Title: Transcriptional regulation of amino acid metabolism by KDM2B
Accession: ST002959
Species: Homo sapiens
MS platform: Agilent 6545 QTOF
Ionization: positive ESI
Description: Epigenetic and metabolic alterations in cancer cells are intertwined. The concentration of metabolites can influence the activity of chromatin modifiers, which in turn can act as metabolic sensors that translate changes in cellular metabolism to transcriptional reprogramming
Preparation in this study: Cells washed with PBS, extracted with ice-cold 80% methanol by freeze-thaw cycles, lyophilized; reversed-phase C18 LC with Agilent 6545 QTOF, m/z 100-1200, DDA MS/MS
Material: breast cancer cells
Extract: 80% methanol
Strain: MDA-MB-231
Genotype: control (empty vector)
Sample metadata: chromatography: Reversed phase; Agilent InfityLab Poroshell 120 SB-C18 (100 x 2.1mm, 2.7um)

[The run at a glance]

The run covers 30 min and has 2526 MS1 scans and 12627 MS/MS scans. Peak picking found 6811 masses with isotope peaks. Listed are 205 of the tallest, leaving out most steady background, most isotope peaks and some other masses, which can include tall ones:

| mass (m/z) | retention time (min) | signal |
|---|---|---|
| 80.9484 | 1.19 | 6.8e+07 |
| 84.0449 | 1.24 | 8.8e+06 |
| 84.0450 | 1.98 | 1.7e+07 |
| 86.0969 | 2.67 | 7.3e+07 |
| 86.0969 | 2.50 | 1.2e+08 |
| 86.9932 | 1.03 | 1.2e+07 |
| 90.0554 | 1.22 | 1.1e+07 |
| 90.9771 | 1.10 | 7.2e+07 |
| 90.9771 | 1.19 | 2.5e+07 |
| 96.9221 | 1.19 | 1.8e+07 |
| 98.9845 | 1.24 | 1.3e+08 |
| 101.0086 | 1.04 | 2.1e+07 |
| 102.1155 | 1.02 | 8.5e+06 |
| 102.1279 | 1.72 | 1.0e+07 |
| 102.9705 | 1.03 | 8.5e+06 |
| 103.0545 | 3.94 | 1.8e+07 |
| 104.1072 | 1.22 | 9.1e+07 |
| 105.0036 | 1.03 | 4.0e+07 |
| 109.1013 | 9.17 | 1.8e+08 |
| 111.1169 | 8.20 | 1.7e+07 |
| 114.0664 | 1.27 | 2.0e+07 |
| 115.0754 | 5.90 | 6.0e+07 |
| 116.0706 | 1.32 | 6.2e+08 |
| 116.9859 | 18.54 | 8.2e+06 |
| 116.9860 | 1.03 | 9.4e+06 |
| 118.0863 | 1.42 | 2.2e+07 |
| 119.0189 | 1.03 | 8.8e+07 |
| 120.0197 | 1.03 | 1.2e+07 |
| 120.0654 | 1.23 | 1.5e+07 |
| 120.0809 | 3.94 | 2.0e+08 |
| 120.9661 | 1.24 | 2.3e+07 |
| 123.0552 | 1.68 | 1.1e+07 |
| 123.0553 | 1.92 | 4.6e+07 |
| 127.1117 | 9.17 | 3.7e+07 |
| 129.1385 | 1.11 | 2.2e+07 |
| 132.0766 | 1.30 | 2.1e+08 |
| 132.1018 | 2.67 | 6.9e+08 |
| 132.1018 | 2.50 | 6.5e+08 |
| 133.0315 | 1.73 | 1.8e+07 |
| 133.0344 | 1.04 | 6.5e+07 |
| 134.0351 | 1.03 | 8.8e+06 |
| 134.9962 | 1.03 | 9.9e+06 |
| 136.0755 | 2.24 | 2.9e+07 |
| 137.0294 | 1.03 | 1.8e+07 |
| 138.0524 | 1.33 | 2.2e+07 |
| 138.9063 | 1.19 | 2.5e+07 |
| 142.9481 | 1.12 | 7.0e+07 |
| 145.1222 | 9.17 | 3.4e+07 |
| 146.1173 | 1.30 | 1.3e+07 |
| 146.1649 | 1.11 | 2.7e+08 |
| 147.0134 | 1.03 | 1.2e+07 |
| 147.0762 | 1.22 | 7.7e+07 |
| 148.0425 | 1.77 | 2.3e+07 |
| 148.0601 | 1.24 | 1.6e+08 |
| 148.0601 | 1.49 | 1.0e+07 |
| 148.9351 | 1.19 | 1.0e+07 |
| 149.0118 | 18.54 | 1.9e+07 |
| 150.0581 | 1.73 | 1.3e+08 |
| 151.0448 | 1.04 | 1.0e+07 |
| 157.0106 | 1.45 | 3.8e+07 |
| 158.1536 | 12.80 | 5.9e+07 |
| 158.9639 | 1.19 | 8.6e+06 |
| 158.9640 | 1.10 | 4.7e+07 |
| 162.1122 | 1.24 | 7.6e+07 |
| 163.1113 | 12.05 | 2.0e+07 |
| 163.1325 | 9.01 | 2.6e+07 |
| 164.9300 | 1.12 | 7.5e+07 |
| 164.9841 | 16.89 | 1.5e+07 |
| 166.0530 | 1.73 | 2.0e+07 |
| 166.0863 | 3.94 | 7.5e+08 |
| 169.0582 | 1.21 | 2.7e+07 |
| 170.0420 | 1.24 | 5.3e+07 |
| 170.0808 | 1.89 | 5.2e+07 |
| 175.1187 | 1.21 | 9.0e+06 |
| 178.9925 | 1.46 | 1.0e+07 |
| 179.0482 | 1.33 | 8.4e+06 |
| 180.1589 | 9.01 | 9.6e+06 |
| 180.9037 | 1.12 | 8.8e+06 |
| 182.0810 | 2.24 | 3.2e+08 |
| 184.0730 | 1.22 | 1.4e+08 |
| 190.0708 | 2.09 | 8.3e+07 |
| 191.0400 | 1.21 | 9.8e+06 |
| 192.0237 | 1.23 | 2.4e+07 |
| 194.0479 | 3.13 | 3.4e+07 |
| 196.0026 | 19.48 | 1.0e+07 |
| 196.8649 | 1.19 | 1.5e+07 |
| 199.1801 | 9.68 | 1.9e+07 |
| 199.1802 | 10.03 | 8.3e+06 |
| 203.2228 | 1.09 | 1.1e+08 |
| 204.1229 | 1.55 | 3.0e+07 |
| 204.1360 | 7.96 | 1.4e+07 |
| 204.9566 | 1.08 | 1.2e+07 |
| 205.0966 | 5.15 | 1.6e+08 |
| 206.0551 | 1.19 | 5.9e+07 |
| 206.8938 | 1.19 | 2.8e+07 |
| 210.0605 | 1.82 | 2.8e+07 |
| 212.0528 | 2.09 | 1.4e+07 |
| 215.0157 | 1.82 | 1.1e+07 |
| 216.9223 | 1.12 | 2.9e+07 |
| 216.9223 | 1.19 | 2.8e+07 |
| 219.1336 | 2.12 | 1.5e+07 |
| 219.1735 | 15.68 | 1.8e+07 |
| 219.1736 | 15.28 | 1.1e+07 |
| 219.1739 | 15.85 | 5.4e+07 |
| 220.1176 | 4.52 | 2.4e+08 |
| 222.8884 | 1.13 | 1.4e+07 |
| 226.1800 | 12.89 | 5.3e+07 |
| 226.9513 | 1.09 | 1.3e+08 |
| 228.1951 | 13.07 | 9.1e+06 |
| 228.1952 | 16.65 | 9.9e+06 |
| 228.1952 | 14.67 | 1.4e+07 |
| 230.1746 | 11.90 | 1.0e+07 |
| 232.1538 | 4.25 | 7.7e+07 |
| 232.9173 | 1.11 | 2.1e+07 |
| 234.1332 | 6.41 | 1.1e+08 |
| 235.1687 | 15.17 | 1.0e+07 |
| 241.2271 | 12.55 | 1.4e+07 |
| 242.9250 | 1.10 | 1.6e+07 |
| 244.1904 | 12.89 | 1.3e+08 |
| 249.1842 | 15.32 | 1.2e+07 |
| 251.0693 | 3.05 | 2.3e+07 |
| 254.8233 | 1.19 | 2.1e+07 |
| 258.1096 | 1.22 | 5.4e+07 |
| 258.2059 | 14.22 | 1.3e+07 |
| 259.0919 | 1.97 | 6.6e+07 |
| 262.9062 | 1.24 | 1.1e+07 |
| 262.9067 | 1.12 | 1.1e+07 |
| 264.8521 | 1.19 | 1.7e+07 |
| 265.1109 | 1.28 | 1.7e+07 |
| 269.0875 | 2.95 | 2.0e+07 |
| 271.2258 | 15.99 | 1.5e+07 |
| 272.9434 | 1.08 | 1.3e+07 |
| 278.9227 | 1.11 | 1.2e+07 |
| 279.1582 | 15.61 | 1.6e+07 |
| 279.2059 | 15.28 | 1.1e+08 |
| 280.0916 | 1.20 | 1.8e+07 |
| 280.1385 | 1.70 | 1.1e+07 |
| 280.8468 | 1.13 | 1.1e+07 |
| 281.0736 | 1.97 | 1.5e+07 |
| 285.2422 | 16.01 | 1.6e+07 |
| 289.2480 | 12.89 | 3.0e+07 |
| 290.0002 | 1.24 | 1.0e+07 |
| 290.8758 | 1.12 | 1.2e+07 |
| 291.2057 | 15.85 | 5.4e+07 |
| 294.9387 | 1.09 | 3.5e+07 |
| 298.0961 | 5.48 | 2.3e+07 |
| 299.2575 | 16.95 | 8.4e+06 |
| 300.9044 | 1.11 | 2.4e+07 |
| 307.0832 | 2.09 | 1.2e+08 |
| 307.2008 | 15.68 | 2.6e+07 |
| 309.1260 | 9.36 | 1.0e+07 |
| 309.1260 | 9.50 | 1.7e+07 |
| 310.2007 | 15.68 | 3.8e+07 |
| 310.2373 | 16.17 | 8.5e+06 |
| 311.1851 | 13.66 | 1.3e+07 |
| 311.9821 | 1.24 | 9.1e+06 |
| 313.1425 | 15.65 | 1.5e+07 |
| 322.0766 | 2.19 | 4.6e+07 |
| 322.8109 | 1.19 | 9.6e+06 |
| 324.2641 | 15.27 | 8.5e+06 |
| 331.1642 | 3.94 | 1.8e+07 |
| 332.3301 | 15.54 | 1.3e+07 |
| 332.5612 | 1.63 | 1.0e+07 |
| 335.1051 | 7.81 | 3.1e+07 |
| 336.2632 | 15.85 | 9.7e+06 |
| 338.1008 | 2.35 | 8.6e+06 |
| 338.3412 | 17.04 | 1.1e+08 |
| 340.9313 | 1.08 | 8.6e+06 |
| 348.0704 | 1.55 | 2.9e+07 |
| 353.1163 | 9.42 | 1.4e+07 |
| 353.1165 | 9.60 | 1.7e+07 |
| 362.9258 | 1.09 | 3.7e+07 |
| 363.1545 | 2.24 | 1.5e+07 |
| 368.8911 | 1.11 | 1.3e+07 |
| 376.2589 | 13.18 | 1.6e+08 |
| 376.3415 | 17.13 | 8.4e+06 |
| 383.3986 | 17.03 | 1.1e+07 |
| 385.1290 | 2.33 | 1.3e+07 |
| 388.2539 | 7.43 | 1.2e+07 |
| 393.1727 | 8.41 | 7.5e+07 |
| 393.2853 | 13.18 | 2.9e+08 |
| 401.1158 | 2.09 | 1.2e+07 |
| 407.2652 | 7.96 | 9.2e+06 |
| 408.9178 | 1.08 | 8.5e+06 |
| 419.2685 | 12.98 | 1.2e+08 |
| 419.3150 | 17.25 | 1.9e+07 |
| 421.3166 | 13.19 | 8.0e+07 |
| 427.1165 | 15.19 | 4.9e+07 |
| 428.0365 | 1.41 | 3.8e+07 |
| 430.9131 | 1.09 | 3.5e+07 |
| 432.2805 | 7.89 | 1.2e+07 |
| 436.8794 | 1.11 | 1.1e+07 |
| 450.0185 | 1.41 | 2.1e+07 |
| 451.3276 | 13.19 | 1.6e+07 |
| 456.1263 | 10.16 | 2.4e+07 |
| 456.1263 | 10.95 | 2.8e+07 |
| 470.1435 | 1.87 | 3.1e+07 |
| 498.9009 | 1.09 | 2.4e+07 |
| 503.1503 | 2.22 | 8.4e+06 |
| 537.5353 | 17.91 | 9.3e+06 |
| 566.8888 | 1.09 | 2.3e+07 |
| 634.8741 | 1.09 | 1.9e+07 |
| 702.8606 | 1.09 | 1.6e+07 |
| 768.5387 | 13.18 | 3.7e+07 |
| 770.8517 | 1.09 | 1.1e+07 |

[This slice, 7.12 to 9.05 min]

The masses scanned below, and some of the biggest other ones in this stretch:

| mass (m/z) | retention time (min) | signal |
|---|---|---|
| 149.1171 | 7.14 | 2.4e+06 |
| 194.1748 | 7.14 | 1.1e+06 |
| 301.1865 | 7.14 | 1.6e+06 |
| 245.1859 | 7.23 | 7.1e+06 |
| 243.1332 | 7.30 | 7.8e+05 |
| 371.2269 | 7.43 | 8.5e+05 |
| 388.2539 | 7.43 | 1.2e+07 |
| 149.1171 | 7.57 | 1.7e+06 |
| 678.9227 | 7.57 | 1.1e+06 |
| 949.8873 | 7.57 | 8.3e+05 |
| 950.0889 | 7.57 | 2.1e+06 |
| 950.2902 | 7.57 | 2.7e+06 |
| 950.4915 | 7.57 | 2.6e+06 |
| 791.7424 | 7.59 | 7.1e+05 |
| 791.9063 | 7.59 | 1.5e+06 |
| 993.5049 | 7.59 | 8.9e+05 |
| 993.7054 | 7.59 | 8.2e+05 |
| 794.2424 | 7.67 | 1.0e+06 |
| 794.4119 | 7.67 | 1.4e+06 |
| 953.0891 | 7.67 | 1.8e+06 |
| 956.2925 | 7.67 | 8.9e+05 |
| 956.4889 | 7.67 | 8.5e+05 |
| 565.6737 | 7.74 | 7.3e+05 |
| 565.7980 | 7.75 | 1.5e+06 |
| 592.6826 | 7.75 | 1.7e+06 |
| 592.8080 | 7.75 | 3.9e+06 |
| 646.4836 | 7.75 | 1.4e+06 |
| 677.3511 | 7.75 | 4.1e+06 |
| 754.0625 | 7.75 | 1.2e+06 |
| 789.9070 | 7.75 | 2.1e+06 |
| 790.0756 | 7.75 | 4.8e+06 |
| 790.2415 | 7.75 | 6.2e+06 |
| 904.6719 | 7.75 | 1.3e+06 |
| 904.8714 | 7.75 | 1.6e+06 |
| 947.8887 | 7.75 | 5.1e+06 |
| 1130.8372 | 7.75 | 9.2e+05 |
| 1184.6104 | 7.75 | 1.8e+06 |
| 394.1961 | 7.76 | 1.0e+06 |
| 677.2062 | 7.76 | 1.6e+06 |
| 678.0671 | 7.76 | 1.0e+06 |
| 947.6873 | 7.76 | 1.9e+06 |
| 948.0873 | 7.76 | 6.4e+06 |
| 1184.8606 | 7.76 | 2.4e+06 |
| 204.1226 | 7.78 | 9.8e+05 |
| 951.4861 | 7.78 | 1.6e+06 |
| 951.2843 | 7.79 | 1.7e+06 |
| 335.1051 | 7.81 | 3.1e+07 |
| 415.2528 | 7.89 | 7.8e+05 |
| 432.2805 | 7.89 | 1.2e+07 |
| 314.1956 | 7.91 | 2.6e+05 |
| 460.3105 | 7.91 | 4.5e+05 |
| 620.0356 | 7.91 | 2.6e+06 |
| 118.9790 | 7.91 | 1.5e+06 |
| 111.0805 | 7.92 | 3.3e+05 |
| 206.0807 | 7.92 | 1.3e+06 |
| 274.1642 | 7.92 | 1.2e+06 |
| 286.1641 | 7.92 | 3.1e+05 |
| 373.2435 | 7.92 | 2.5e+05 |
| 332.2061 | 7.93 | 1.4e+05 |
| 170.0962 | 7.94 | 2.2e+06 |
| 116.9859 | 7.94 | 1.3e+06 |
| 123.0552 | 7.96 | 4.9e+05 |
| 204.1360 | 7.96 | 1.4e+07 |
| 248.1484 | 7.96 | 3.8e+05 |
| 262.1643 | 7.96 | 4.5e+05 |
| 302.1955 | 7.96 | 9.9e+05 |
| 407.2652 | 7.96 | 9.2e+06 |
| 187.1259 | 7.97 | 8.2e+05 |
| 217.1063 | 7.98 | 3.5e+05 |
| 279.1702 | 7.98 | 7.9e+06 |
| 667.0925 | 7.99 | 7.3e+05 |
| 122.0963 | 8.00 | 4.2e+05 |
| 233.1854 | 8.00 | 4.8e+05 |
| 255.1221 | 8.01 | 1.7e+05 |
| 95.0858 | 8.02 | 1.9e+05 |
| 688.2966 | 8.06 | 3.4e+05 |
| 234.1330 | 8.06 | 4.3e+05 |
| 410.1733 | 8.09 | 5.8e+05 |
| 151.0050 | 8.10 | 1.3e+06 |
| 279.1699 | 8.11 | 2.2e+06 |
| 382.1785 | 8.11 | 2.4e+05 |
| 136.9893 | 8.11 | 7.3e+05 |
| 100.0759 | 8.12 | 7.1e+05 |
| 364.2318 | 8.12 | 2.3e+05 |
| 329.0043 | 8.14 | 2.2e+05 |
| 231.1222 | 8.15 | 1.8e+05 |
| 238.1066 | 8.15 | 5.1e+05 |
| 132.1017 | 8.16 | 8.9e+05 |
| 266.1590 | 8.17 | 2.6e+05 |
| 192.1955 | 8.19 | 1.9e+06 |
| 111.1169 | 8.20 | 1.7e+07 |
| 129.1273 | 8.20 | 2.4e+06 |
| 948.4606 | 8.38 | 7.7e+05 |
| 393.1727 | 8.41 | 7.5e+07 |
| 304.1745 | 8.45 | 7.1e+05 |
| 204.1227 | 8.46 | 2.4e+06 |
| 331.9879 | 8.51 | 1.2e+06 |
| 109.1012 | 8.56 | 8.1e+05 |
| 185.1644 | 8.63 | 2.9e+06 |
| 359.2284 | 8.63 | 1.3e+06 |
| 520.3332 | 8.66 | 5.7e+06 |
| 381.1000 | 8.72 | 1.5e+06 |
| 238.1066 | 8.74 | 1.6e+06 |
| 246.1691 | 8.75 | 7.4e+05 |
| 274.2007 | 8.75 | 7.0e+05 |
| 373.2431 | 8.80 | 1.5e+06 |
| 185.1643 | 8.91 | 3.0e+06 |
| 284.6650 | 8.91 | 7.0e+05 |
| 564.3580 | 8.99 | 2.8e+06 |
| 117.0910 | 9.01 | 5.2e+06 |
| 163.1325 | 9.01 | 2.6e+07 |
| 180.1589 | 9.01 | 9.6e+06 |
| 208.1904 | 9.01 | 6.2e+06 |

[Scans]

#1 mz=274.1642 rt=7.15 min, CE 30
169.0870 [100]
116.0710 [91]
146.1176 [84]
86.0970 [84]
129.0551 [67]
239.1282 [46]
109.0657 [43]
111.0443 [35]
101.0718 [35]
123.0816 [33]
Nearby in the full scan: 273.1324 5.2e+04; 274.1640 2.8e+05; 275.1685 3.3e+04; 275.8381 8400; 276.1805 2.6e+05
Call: Tentative composition C13H24NO5+. Confidence 0.80.
Peak assignments: 239.1282 C13H19O4+ (loss of H2O + NH3); 169.0870 C9H13O3+; 146.1176 C7H16NO2+; 129.0551 C6H9O3+; 123.0816 C8H11O+; 116.0710 C5H10NO2+; 111.0443 C6H7O2+; 109.0657 C7H9O+; 86.0970 C5H12N+

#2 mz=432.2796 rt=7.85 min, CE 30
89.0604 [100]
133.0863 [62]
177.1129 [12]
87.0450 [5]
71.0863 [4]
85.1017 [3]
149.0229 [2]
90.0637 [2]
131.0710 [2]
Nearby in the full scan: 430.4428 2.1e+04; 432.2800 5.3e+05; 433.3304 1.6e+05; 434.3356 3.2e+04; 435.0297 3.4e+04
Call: Likely Nonaethylene glycol, OCCOCCOCCOCCOCCOCCOCCOCCOCCO (C18H38O10, [M+NH4]+). Confidence 0.87. Likely class: Organooxygen compounds.
Peak assignments: 177.1129 C8H17O4+; 133.0863 C6H13O3+; 89.0604 C4H9O2+; 87.0450 C4H7O2+
Ranked candidates for C18H38O10 [M+NH4]+: Nonaethylene glycol, OCCOCCOCCOCCOCCOCCOCCOCCOCCO: 0.87; other: 0.13

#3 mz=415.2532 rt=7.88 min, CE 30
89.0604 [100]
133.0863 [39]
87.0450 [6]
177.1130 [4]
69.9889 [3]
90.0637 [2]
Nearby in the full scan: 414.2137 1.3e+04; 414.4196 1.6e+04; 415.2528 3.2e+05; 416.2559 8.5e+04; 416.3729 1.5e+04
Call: Comes out with scan 2, and the two masses fit one molecule, C18H38O10, as [M+NH4]+ there and [M+H]+ here. [M+H]+ of C18H38O10. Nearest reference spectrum Nonaethylene glycol, OCCOCCOCCOCCOCCOCCOCCOCCOCCO; the fit is partial, so an isomer is as likely. Compound class: Organooxygen compounds.
Peak assignments: 177.1130 C8H17O4+; 133.0863 C6H13O3+; 89.0604 C4H9O2+; 87.0450 C4H7O2+

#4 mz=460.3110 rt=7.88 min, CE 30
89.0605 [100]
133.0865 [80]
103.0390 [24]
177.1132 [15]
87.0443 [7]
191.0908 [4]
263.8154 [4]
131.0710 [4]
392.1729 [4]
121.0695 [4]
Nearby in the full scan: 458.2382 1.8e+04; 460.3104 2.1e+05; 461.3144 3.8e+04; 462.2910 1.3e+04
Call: Tentatively PEG-10EO, CCOCCOCCOCCOCCOCCOCCOCCOCCOCCO (C20H42O10, [M+NH4]+). Confidence 0.52. Likely class: Organooxygen compounds.
Peak assignments: 177.1132 C8H17O4+; 133.0865 C6H13O3+; 103.0390 C4H7O3+; 89.0605 C4H9O2+; 87.0443 C4H7O2+
Ranked candidates for C20H42O10 [M+NH4]+: PEG-10EO, CCOCCOCCOCCOCCOCCOCCOCCOCCOCCO: 0.52; other: 0.48

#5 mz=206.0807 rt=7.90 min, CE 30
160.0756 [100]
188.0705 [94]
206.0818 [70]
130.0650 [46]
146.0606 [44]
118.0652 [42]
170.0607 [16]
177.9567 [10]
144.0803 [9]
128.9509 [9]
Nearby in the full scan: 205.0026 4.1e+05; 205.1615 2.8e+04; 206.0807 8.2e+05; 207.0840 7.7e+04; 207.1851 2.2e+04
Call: Putatively Indolelactic acid (C11H11NO3, [M+H]+): O=C(O)C(O)Cc1c[nH]c2ccccc12 Stereochemistry is not determined. (Organoheterocyclic compounds / Indoles and derivatives).
Peak assignments: 206.0818 C11H12NO3+ (precursor); 188.0705 C11H10NO2+ (loss of H2O); 170.0607 C11H8NO+ (loss of 2 H2O); 160.0756 C10H10NO+ (loss of CH2O2); 146.0606 C9H8NO+ (loss of C2H4O2); 130.0650 C9H8N+ indolylmethyl (quinolinium); 118.0652 C8H8N+ (loss of C3H4O3)

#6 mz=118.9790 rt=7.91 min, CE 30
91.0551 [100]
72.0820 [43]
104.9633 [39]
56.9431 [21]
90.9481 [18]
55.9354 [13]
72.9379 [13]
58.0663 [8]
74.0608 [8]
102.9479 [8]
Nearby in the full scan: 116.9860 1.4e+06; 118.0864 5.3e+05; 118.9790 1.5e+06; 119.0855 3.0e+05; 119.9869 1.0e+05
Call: Reads as inorganic or metal-containing ion. This scan alone may not settle the call. Confidence 0.78.

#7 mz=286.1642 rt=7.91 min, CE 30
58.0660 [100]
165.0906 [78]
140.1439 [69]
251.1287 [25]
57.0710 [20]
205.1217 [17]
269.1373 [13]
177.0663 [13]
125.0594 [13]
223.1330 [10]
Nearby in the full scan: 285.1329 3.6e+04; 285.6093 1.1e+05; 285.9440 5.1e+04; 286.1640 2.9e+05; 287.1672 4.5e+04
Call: Tentative composition C14H24NO5+. Confidence 0.51.
Peak assignments: 251.1287 C14H19O4+ (loss of H2O + NH3); 223.1330 C13H19O3+ (loss of CH5NO2); 165.0906 C10H13O2+; 140.1439 C9H18N+; 125.0594 C7H9O2+; 58.0660 C3H8N+; 57.0710 C4H9+

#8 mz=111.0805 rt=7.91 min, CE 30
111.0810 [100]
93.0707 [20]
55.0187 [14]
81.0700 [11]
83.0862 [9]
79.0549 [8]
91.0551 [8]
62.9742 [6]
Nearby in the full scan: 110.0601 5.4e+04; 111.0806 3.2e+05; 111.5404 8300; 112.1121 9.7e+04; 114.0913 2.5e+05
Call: Ion C7H11O+, likely [M+H]+ of C7H10O; structure open. Confidence 0.97.
Peak assignments: 111.0810 C7H11O+ (precursor); 93.0707 C7H9+ (loss of H2O); 83.0862 C6H11+ (loss of CO); 81.0700 C6H9+ (loss of CH2O); 79.0549 C6H7+ (loss of CH4O); 55.0187 C3H3O+ (loss of C4H8)

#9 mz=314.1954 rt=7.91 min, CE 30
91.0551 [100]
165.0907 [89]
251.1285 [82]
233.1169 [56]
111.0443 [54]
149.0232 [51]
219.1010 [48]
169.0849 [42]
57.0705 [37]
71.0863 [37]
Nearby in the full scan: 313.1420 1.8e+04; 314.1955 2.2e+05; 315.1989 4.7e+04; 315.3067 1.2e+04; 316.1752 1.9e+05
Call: Tentative composition C16H28NO5+. This scan alone may not settle the call. Confidence 0.82.
Peak assignments: 251.1285 C14H19O4+; 165.0907 C10H13O2+; 149.0232 C8H5O3+; 111.0443 C6H7O2+; 91.0551 C7H7+; 71.0863 C5H11+; 57.0705 C4H9+
Ranked candidates for C16H24O5 [M+NH4]+: c1cc2cc(c1)COCCOCCOCCOCCOC2: 0.10; COC(CC1OC1C(O)C(C)OCc1ccccc1)OC: 0.03; other: 0.87

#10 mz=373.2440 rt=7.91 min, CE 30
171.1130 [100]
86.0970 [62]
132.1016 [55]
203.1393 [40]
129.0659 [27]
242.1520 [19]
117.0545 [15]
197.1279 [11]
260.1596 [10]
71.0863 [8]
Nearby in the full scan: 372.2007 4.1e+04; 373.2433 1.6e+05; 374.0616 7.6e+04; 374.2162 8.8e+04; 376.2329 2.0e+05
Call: Ion C17H33N4O5+, likely [M+H]+ of C17H32N4O5; structure open. Confidence 0.92.
Peak assignments: 203.1393 C9H19N2O3+; 171.1130 C8H15N2O2+; 132.1016 C6H14NO2+; 129.0659 C5H9N2O2+; 117.0545 C5H9O3+; 86.0970 C5H12N+; 71.0863 C5H11+

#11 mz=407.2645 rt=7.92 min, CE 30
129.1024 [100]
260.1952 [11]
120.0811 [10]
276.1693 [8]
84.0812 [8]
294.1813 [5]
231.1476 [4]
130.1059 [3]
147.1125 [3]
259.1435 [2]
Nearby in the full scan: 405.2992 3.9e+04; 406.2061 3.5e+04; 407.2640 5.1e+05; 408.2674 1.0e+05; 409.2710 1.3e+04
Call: Ion C21H35N4O4+, likely [M+H]+ of C21H34N4O4; structure open. Confidence 0.91. Likely class: Polypeptides.
Peak assignments: 294.1813 C15H24N3O3+; 129.1024 C6H13N2O+; 120.0811 C8H10N+; 84.0812 C5H10N+
Ranked candidates for C21H34N4O4 [M+H]+: Lys-Leu-Phe, CC(C)CC(NC(=O)C(N)CCCCN)C(=O)NC(Cc1ccccc1)C(=O)O: 0.17; Lys-Ile-Phe, CCC(C)C(NC(=O)C(N)CCCCN)C(=O)NC(Cc1ccccc1)C(=O)O: 0.12; Leu-Lys-Phe, CC(C)CC(N)C(=O)NC(CCCCN)C(=O)NC(Cc1ccccc1)C(=O)O: 0.05; other: 0.66

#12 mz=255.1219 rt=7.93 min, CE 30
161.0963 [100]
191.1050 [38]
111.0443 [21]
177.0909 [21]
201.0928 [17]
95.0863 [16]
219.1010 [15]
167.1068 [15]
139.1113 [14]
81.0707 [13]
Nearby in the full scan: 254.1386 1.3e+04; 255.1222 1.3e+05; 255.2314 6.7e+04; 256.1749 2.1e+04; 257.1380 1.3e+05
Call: Ion C13H19O5+, likely [M+H]+ of C13H18O5; structure open. Confidence 0.94.
Peak assignments: 177.0909 C11H13O2+ (loss of C2H6O3); 167.1068 C10H15O2+ (loss of C3H4O3); 161.0963 C11H13O+ (loss of C2H6O4); 139.1113 C9H15O+; 111.0443 C6H7O2+; 95.0863 C7H11+; 81.0707 C6H9+
Ranked candidates for C13H18O5 [M+H]+: CC(=O)C(CC(=O)O)C1=C(O)CC(C)(C)CC1=O: 0.13; other: 0.87

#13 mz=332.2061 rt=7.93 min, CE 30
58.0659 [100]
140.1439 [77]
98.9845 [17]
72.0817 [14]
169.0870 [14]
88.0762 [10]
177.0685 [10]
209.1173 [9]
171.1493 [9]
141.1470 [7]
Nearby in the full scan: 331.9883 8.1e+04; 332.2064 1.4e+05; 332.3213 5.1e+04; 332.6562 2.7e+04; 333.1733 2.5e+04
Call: Tentative composition C16H30NO6+. This scan alone may not settle the call. Confidence 0.83. The spectrum may be mixed.
Peak assignments: 169.0870 C9H13O3+

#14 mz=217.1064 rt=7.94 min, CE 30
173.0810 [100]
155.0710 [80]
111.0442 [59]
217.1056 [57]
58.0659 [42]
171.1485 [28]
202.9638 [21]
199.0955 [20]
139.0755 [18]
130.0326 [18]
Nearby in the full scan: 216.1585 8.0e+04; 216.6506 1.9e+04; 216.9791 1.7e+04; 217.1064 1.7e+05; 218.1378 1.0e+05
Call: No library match. No formula scored well. Low-mass fragments fit 155.0710 C8H11O3+, 111.0442 C6H7O2+, 58.0659 C3H8N+.

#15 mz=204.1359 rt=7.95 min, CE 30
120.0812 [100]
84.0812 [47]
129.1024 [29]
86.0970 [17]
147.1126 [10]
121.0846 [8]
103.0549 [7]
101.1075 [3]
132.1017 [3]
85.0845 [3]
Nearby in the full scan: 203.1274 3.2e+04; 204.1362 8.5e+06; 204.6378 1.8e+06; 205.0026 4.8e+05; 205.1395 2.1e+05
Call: Reads as multiply charged ion. Another ion of the same compound would help confirm this. Confidence 0.90.

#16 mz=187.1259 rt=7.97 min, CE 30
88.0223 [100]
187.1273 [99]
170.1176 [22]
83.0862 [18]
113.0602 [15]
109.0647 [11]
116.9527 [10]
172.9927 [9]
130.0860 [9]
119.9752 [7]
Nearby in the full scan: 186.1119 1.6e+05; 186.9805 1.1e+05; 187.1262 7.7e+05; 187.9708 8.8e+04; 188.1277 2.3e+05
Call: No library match. No formula scored well. Low-mass fragments fit 83.0862 C6H11+.

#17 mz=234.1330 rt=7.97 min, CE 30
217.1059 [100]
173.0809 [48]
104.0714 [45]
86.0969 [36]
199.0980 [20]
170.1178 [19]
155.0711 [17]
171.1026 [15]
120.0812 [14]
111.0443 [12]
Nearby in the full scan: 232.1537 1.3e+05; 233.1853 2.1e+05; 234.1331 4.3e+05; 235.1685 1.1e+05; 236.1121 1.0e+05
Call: The ion is C10H20NO5+. Confidence 1.00.
Peak assignments: 199.0980 C10H15O4+ (loss of H2O + NH3); 173.0809 C8H13O4+ (loss of C2H7NO); 171.1026 C9H15O3+ (loss of CH5NO2); 170.1178 C9H16NO2+ (loss of CH2O2 + H2O); 155.0711 C8H11O3+; 111.0443 C6H7O2+

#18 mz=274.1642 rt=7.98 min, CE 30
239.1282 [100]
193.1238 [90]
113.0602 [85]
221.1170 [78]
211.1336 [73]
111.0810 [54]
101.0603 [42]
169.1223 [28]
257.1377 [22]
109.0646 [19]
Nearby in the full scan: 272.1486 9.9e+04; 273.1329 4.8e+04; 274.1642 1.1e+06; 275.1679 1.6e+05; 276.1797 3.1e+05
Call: Ion C13H24NO5+, likely [M+NH4]+ of C13H20O5; structure open. Confidence 0.98.
Peak assignments: 239.1282 C13H19O4+ (loss of H2O + NH3); 221.1170 C13H17O3+ (loss of 2 H2O + NH3); 211.1336 C12H19O3+ (loss of CH5NO2); 193.1238 C12H17O2+; 169.1223 C10H17O2+; 113.0602 C6H9O2+; 111.0810 C7H11O+; 109.0646 C7H9O+; 101.0603 C5H9O2+
Ranked candidates for C13H20O5 [M+NH4]+: CC1CC(C)(C2OC(=O)C(C)C(O)C2C)OC1=O: 0.37; CC(=O)C1(C)CC2(O)CC(C)(C(C)=O)OC2(C)O1: 0.08; other: 0.55

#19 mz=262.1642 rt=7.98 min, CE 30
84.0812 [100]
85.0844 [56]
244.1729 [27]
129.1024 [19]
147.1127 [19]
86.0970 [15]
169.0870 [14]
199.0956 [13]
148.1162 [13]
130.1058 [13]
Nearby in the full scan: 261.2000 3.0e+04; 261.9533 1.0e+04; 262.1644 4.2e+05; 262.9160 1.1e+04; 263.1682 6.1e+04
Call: Tentative composition C12H24NO5+. Confidence 0.51.
Peak assignments: 169.0870 C9H13O3+; 86.0970 C5H12N+; 84.0812 C5H10N+

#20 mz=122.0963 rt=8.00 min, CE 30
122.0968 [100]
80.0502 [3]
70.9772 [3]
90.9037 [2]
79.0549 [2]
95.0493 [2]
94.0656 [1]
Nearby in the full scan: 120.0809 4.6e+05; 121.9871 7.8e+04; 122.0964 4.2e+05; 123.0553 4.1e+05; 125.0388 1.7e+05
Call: The ion is C8H12N+.

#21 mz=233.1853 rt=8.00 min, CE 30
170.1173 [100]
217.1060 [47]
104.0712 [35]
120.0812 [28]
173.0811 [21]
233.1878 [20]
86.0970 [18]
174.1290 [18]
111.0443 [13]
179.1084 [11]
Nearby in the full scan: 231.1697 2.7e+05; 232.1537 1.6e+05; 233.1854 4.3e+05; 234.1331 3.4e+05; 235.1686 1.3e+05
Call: Tentative composition C11H25N2O3+. Confidence 0.65.
Peak assignments: 233.1878 C11H25N2O3+ (precursor); 170.1173 C9H16NO2+; 120.0812 C8H10N+; 111.0443 C6H7O2+; 104.0712 C4H10NO2+; 86.0970 C5H12N+

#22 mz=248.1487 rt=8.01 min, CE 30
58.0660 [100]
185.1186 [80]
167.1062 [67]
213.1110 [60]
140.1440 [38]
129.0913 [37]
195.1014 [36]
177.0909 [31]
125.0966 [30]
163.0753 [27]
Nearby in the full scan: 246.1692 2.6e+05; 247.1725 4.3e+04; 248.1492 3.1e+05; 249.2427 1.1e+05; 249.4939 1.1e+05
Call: The ion is C11H22NO5+. Confidence 0.93.
Peak assignments: 195.1014 C11H15O3+ (loss of 2 H2O + NH3); 185.1186 C10H17O3+ (loss of CH5NO2); 177.0909 C11H13O2+; 163.0753 C10H11O2+; 129.0913 C7H13O2+; 125.0966 C8H13O+

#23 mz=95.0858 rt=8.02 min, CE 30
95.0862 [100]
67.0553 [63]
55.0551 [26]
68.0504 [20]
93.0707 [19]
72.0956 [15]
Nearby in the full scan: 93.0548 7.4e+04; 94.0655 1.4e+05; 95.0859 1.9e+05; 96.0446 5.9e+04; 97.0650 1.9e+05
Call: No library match. No formula scored well. Precursor loses C2H4 to 67.0553. Low-mass fragments fit 93.0707 C7H9+.

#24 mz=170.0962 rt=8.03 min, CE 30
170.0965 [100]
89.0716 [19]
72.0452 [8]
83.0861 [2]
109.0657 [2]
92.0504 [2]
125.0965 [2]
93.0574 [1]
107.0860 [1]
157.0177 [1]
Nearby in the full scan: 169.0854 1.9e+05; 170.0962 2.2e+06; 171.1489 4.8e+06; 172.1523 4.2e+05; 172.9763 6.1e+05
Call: The ion is C12H12N+.

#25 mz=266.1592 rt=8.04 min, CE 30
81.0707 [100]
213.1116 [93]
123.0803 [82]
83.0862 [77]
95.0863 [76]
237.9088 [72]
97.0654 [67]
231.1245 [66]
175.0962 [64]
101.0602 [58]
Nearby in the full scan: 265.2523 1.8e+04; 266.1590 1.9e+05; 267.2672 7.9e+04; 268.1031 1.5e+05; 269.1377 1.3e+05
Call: A weak lead: MG 8:1;O2, C11H20O6, [M+NH4]+. Confidence 0.65.
Peak assignments: 175.0962 C8H15O4+ (loss of C3H9NO2); 123.0803 C8H11O+; 101.0602 C5H9O2+; 97.0654 C6H9O+; 95.0863 C7H11+; 83.0862 C6H11+; 81.0707 C6H9+

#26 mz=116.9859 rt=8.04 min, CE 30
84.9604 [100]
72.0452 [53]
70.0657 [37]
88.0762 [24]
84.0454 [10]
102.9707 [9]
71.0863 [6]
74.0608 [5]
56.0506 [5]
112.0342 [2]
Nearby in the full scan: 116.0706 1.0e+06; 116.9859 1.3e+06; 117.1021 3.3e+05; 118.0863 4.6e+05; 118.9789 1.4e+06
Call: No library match. No formula scored well. Precursor loses CH4O to 84.9604.

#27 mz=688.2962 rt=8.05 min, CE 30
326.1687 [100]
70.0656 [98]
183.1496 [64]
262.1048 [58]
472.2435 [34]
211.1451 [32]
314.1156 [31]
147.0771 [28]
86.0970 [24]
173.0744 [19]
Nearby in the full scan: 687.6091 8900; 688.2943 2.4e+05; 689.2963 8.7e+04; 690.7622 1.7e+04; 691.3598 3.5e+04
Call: Tentative composition C28H46N7O11S+. Confidence 0.51.
Peak assignments: 211.1451 C11H19N2O2+; 183.1496 C10H19N2O+; 173.0744 C7H13N2OS+; 147.0771 C5H11N2O3+; 86.0970 C5H12N+; 70.0656 C4H8N+

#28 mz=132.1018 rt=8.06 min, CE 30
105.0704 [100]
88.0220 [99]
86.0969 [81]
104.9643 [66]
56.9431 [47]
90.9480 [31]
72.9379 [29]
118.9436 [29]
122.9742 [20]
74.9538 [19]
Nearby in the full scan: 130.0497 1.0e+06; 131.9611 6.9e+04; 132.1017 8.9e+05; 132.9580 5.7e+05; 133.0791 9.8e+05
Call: The ion is C6H14NO2+. Much of the strong signal is not assigned to this ion.

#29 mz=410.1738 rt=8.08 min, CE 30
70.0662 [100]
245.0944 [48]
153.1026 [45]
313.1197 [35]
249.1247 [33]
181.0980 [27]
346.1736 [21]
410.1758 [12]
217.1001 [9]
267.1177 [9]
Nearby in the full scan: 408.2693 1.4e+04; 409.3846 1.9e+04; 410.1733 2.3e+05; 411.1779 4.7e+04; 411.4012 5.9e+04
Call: Ion C19H28N3O5S+, likely [M+H]+ of C19H27N3O5S; structure open. Confidence 0.99. Likely class: Polypeptides.
Peak assignments: 410.1758 C19H28N3O5S+ (precursor); 313.1197 C17H17N2O4+; 267.1177 C13H19N2O2S+; 249.1247 C13H17N2O3+; 181.0980 C9H13N2O2+; 153.1026 C8H13N2O+; 70.0662 C4H8N+
Ranked candidates for C19H27N3O5S [M+H]+: CS(=O)CCC(NC(=O)C1CCCN1)C(=O)NC(Cc1ccccc1)C(=O)O (in silico): 0.22; other: 0.78

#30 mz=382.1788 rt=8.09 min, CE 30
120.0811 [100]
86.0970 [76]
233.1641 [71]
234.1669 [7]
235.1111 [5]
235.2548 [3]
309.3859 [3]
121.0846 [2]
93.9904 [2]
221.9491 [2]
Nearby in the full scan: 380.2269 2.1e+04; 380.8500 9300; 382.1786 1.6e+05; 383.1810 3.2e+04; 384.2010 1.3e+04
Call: Ion C18H28N3O4S+, likely [M+H]+ of C18H27N3O4S; structure open. Confidence 1.00. Likely class: Polypeptides.
Peak assignments: 120.0811 C8H10N+; 86.0970 C5H12N+
Ranked candidates for C18H27N3O4S [M+H]+: Phe-Leu-Cys, CC(C)CC(NC(=O)C(N)Cc1ccccc1)C(=O)NC(CS)C(=O)O: 0.13; Phe-Ile-Cys, CCC(C)C(NC(=O)C(N)Cc1ccccc1)C(=O)NC(CS)C(=O)O: 0.10; other: 0.77

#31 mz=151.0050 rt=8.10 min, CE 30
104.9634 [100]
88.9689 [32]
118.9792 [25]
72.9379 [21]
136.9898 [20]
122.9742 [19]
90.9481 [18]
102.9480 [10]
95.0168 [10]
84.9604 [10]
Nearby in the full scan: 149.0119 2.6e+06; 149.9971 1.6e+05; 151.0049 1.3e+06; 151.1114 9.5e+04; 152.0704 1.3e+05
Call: Reads as inorganic or metal-containing ion. Confidence 0.80.

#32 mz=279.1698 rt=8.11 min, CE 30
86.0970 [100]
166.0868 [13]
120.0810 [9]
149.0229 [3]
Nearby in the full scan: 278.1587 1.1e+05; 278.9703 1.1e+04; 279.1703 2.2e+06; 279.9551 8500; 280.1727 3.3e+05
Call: Tentatively H-Leu-Phe-OH, CC(C)CC(N)C(=O)NC(Cc1ccccc1)C(=O)O or a related isomer (C15H22N2O3, [M+H]+). Confidence 0.52. Likely class: Carboxylic acids and derivatives.
Peak assignments: 166.0868 C9H12NO2+; 120.0810 C8H10N+; 86.0970 C5H12N+

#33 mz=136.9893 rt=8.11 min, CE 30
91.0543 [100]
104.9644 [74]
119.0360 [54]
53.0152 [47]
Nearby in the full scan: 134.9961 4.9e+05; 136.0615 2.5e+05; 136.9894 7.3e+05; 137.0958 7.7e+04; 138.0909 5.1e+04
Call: Reads as iron adduct ion (FeC2H9O3+). This scan alone may not settle the call. Confidence 0.95.

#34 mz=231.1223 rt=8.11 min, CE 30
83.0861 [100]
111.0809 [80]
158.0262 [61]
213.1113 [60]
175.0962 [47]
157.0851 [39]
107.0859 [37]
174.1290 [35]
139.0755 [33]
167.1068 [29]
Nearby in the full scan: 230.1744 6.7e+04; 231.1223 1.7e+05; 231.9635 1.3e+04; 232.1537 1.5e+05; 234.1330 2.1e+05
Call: Ion C11H19O5+, likely [M+H]+ of C11H18O5; structure open. Confidence 0.72.
Peak assignments: 175.0962 C8H15O4+ (loss of C3H4O); 167.1068 C10H15O2+ (loss of CH2O2 + H2O); 139.0755 C8H11O2+ (loss of C3H8O3); 111.0809 C7H11O+; 107.0859 C8H11+; 83.0861 C6H11+

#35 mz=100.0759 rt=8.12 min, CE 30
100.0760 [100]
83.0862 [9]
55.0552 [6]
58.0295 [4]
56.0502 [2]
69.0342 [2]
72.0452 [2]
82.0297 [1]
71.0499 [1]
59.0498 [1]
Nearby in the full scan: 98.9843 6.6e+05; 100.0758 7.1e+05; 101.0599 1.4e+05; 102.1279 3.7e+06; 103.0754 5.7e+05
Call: Tentative composition C5H10NO+. Confidence 0.85.
Peak assignments: 100.0760 C5H10NO+ (precursor); 72.0452 C3H6NO+ (loss of C2H4); 71.0499 C4H7O+ (loss of CH3N); 69.0342 C4H5O+ (loss of CH5N); 59.0498 C3H7O+ (loss of C2H3N); 58.0295 C2H4NO+ (loss of C3H6); 56.0502 C3H6N+ (loss of C2H4O); 55.0552 C4H7+ (loss of CH3NO)

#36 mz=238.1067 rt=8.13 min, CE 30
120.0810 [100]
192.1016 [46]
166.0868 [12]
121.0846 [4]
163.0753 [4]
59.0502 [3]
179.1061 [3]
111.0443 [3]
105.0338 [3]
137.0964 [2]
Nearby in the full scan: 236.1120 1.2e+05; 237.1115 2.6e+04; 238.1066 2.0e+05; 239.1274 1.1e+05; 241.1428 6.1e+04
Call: Ion C12H16NO4+, likely [M+H]+ of C12H15NO4; structure open. Confidence 0.95. Likely class: Carboxylic acids and derivatives.
Peak assignments: 192.1016 C11H14NO2+ (loss of CH2O2); 166.0868 C9H12NO2+ (loss of C3H4O2); 120.0810 C8H10N+

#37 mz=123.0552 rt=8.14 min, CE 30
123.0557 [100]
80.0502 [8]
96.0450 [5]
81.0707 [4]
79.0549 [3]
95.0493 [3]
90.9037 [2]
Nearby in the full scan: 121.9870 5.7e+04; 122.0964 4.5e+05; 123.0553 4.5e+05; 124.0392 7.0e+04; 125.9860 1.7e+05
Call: [M+H]+ of C6H6N2O; probably Nicotinamide, NC(=O)c1cccnc1 or a near isomer. Confidence 0.73. Likely class: Pyridines and derivatives.
Peak assignments: 123.0557 C6H7N2O+ (precursor); 96.0450 C5H6NO+ (loss of HCN); 80.0502 C5H6N+ (loss of HNCO)
Ranked candidates for C6H6N2O [M+H]+: Nicotinamide, NC(=O)c1cccnc1: 0.44; Isonicotinamide, NC(=O)c1ccncc1: 0.05; other: 0.51

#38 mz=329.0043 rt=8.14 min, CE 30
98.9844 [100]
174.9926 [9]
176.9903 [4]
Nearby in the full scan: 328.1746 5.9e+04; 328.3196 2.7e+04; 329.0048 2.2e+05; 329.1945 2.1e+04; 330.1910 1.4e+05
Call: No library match. Ranked ion formulas (unconfirmed): C6H11N4O8P2+ 0.23.

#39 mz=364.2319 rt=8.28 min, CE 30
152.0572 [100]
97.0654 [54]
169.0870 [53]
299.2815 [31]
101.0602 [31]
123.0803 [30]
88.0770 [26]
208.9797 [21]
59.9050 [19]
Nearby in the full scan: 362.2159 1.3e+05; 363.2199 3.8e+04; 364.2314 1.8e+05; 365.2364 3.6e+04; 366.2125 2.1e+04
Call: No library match. No formula scored well. Low-mass fragments fit 101.0602 C5H9O2+, 97.0654 C6H9O+.

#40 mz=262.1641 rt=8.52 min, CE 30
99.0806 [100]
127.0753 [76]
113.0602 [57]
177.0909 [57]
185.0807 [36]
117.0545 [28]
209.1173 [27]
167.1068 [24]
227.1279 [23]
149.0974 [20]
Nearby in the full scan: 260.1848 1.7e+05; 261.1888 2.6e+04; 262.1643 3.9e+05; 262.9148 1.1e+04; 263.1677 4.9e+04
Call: Ion C12H24NO5+, likely [M+NH4]+ of C12H20O5; structure open. Confidence 0.95.
Peak assignments: 227.1279 C12H19O4+ (loss of H2O + NH3); 209.1173 C12H17O3+ (loss of 2 H2O + NH3); 185.0807 C9H13O4+; 177.0909 C11H13O2+; 167.1068 C10H15O2+; 149.0974 C10H13O+; 127.0753 C7H11O2+; 117.0545 C5H9O3+; 113.0602 C6H9O2+; 99.0806 C6H11O+

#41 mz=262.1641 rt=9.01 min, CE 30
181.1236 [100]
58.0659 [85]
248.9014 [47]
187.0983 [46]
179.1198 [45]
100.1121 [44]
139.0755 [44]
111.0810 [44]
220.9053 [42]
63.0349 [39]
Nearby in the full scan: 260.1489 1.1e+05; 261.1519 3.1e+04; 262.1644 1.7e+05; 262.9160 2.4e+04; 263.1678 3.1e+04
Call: Tentative composition C12H24NO5+. This scan alone may not settle the call.

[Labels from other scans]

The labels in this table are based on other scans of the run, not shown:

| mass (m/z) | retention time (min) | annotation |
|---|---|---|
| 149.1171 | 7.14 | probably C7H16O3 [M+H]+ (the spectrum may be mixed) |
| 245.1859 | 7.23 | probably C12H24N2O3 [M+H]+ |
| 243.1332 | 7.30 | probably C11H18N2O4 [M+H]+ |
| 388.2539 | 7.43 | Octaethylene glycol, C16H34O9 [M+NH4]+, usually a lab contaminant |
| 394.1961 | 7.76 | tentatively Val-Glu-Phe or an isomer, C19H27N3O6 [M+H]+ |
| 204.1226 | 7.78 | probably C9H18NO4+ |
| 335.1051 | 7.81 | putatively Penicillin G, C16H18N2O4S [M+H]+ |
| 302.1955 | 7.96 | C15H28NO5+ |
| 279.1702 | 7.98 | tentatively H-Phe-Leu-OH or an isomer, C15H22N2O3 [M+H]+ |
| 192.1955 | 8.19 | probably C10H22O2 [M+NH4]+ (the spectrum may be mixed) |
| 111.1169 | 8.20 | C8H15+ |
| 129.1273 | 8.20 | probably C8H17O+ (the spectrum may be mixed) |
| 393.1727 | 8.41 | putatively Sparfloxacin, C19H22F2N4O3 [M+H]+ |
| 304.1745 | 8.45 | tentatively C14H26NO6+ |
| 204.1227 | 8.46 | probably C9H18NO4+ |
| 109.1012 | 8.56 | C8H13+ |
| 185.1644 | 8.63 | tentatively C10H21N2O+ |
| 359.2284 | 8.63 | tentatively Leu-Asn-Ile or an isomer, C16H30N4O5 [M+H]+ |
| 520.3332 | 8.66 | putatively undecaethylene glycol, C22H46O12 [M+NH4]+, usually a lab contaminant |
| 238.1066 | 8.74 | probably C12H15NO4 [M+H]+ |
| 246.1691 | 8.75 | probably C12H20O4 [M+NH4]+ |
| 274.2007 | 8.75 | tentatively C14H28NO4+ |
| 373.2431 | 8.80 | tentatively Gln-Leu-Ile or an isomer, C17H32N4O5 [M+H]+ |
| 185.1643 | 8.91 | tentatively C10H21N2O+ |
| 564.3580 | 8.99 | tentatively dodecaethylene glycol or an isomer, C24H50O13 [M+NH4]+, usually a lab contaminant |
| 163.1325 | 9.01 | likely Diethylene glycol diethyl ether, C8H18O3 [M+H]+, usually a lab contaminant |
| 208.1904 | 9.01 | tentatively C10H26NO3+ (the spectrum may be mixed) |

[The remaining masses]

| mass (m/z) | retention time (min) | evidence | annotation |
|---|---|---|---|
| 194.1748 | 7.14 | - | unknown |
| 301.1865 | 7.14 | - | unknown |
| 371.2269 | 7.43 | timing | probably [M+H]+ of the molecule that gives 388.2539 (Octaethylene glycol), usually a lab contaminant |
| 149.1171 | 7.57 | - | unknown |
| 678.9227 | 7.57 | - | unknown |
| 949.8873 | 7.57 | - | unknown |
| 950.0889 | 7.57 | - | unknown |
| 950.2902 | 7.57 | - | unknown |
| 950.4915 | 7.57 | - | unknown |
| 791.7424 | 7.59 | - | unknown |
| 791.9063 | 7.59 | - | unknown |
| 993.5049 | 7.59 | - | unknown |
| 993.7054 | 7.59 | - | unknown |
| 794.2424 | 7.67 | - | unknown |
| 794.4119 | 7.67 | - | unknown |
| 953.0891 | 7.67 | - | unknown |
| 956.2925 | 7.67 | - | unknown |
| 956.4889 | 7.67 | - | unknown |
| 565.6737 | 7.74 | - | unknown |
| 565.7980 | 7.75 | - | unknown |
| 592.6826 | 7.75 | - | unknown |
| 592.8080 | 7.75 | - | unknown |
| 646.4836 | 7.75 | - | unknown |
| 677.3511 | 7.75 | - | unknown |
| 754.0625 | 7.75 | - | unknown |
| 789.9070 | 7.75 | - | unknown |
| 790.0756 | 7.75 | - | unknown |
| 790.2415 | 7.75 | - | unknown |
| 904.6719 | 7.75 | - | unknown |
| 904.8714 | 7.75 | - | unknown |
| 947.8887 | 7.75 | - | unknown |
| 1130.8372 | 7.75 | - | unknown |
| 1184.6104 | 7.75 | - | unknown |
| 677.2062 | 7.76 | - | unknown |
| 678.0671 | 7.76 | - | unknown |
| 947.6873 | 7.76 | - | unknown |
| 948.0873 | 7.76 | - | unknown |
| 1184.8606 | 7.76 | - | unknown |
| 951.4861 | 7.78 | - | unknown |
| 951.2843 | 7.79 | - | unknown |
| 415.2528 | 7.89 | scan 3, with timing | probably [M+H]+ of the molecule that gives 432.2805 (likely Nonaethylene glycol), usually a lab contaminant |
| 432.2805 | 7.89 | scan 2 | likely Nonaethylene glycol, C18H38O10 [M+NH4]+, usually a lab contaminant |
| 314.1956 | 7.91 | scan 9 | tentatively C16H28NO5+ |
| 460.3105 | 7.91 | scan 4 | tentatively PEG-10EO, C20H42O10 [M+NH4]+, usually a lab contaminant |
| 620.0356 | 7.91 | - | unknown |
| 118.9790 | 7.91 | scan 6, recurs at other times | probably an inorganic or metal-containing ion (perhaps background, or a peak's tail) |
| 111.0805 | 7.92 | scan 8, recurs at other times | probably C7H10O [M+H]+ (perhaps background, or a peak's tail) |
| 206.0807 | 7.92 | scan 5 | putatively Indolelactic acid, C11H11NO3 [M+H]+ |
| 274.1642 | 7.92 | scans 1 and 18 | probably C13H20O5 [M+NH4]+ |
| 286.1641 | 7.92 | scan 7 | tentatively C14H24NO5+ |
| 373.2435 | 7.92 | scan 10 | probably C17H32N4O5 [M+H]+ |
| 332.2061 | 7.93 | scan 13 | tentatively C16H30NO6+ (the spectrum may be mixed) |
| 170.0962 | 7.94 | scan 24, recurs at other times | probably C12H12N+ (perhaps background, or a peak's tail) |
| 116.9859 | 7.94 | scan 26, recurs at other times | unknown (perhaps background, or a peak's tail) |
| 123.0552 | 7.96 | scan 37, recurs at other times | likely Nicotinamide or an isomer, C6H6N2O [M+H]+ (perhaps background, or a peak's tail) |
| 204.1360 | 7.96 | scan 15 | probably a multiply charged ion |
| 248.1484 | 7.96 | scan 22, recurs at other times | C11H22NO5+ (perhaps background, or a peak's tail) |
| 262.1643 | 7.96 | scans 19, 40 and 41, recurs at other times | probably C12H20O5 [M+NH4]+ (perhaps background, or a peak's tail) |
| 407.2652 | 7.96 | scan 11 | probably C21H34N4O4 [M+H]+ |
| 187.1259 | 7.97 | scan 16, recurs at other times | unknown (perhaps background, or a peak's tail) |
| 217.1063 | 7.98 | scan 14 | unknown |
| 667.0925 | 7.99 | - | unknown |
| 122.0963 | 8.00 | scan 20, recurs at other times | probably C8H12N+ (perhaps background, or a peak's tail) |
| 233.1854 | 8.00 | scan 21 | tentatively C11H25N2O3+ |
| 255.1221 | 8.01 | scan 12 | probably C13H18O5 [M+H]+ |
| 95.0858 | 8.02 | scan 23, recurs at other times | unknown (perhaps background, or a peak's tail) |
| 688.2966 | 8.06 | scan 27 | tentatively C28H46N7O11S+ |
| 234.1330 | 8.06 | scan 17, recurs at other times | C10H20NO5+ (perhaps background, or a peak's tail) |
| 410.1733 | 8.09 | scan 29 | probably C19H27N3O5S [M+H]+ |
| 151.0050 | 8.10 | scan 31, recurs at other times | probably an inorganic or metal-containing ion (perhaps background, or a peak's tail) |
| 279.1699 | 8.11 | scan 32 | tentatively H-Leu-Phe-OH or an isomer, C15H22N2O3 [M+H]+ |
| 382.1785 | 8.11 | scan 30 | probably C18H27N3O4S [M+H]+ |
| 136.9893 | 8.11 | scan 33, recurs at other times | probably an iron adduct ion (perhaps background, or a peak's tail) |
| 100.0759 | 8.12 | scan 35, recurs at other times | tentatively C5H10NO+ (perhaps background, or a peak's tail) |
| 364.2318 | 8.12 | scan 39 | unknown |
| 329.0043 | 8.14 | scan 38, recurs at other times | unknown (perhaps background, or a peak's tail) |
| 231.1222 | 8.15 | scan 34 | probably C11H18O5 [M+H]+ |
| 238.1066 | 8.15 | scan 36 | probably C12H15NO4 [M+H]+ |
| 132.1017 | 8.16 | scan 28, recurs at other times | probably C6H14NO2+ (the spectrum may be mixed) (perhaps background, or a peak's tail) |
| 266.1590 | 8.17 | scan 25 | tentatively MG 8:1;O2, C11H20O6 [M+NH4]+ |
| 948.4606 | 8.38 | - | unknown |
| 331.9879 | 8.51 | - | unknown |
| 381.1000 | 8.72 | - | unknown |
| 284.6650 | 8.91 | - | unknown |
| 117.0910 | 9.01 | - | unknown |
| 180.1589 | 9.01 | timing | probably [M+NH4]+ of the molecule that gives 163.1325 (likely Diethylene glycol diethyl ether), usually a lab contaminant |

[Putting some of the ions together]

- At 7.43 min, 2 masses probably come from one molecule, Octaethylene glycol (C16H34O9), usually a lab contaminant: 388.2539 [M+NH4]+ and 371.2269 [M+H]+.
- At 7.89 min, 2 masses probably come from one molecule, likely Nonaethylene glycol (C18H38O10), usually a lab contaminant: 432.2805 [M+NH4]+ and 415.2528 [M+H]+.
- At 9.01 min, 2 masses probably come from one molecule, likely Diethylene glycol diethyl ether (C8H18O3), usually a lab contaminant: 163.1325 [M+H]+ and 180.1589 [M+NH4]+.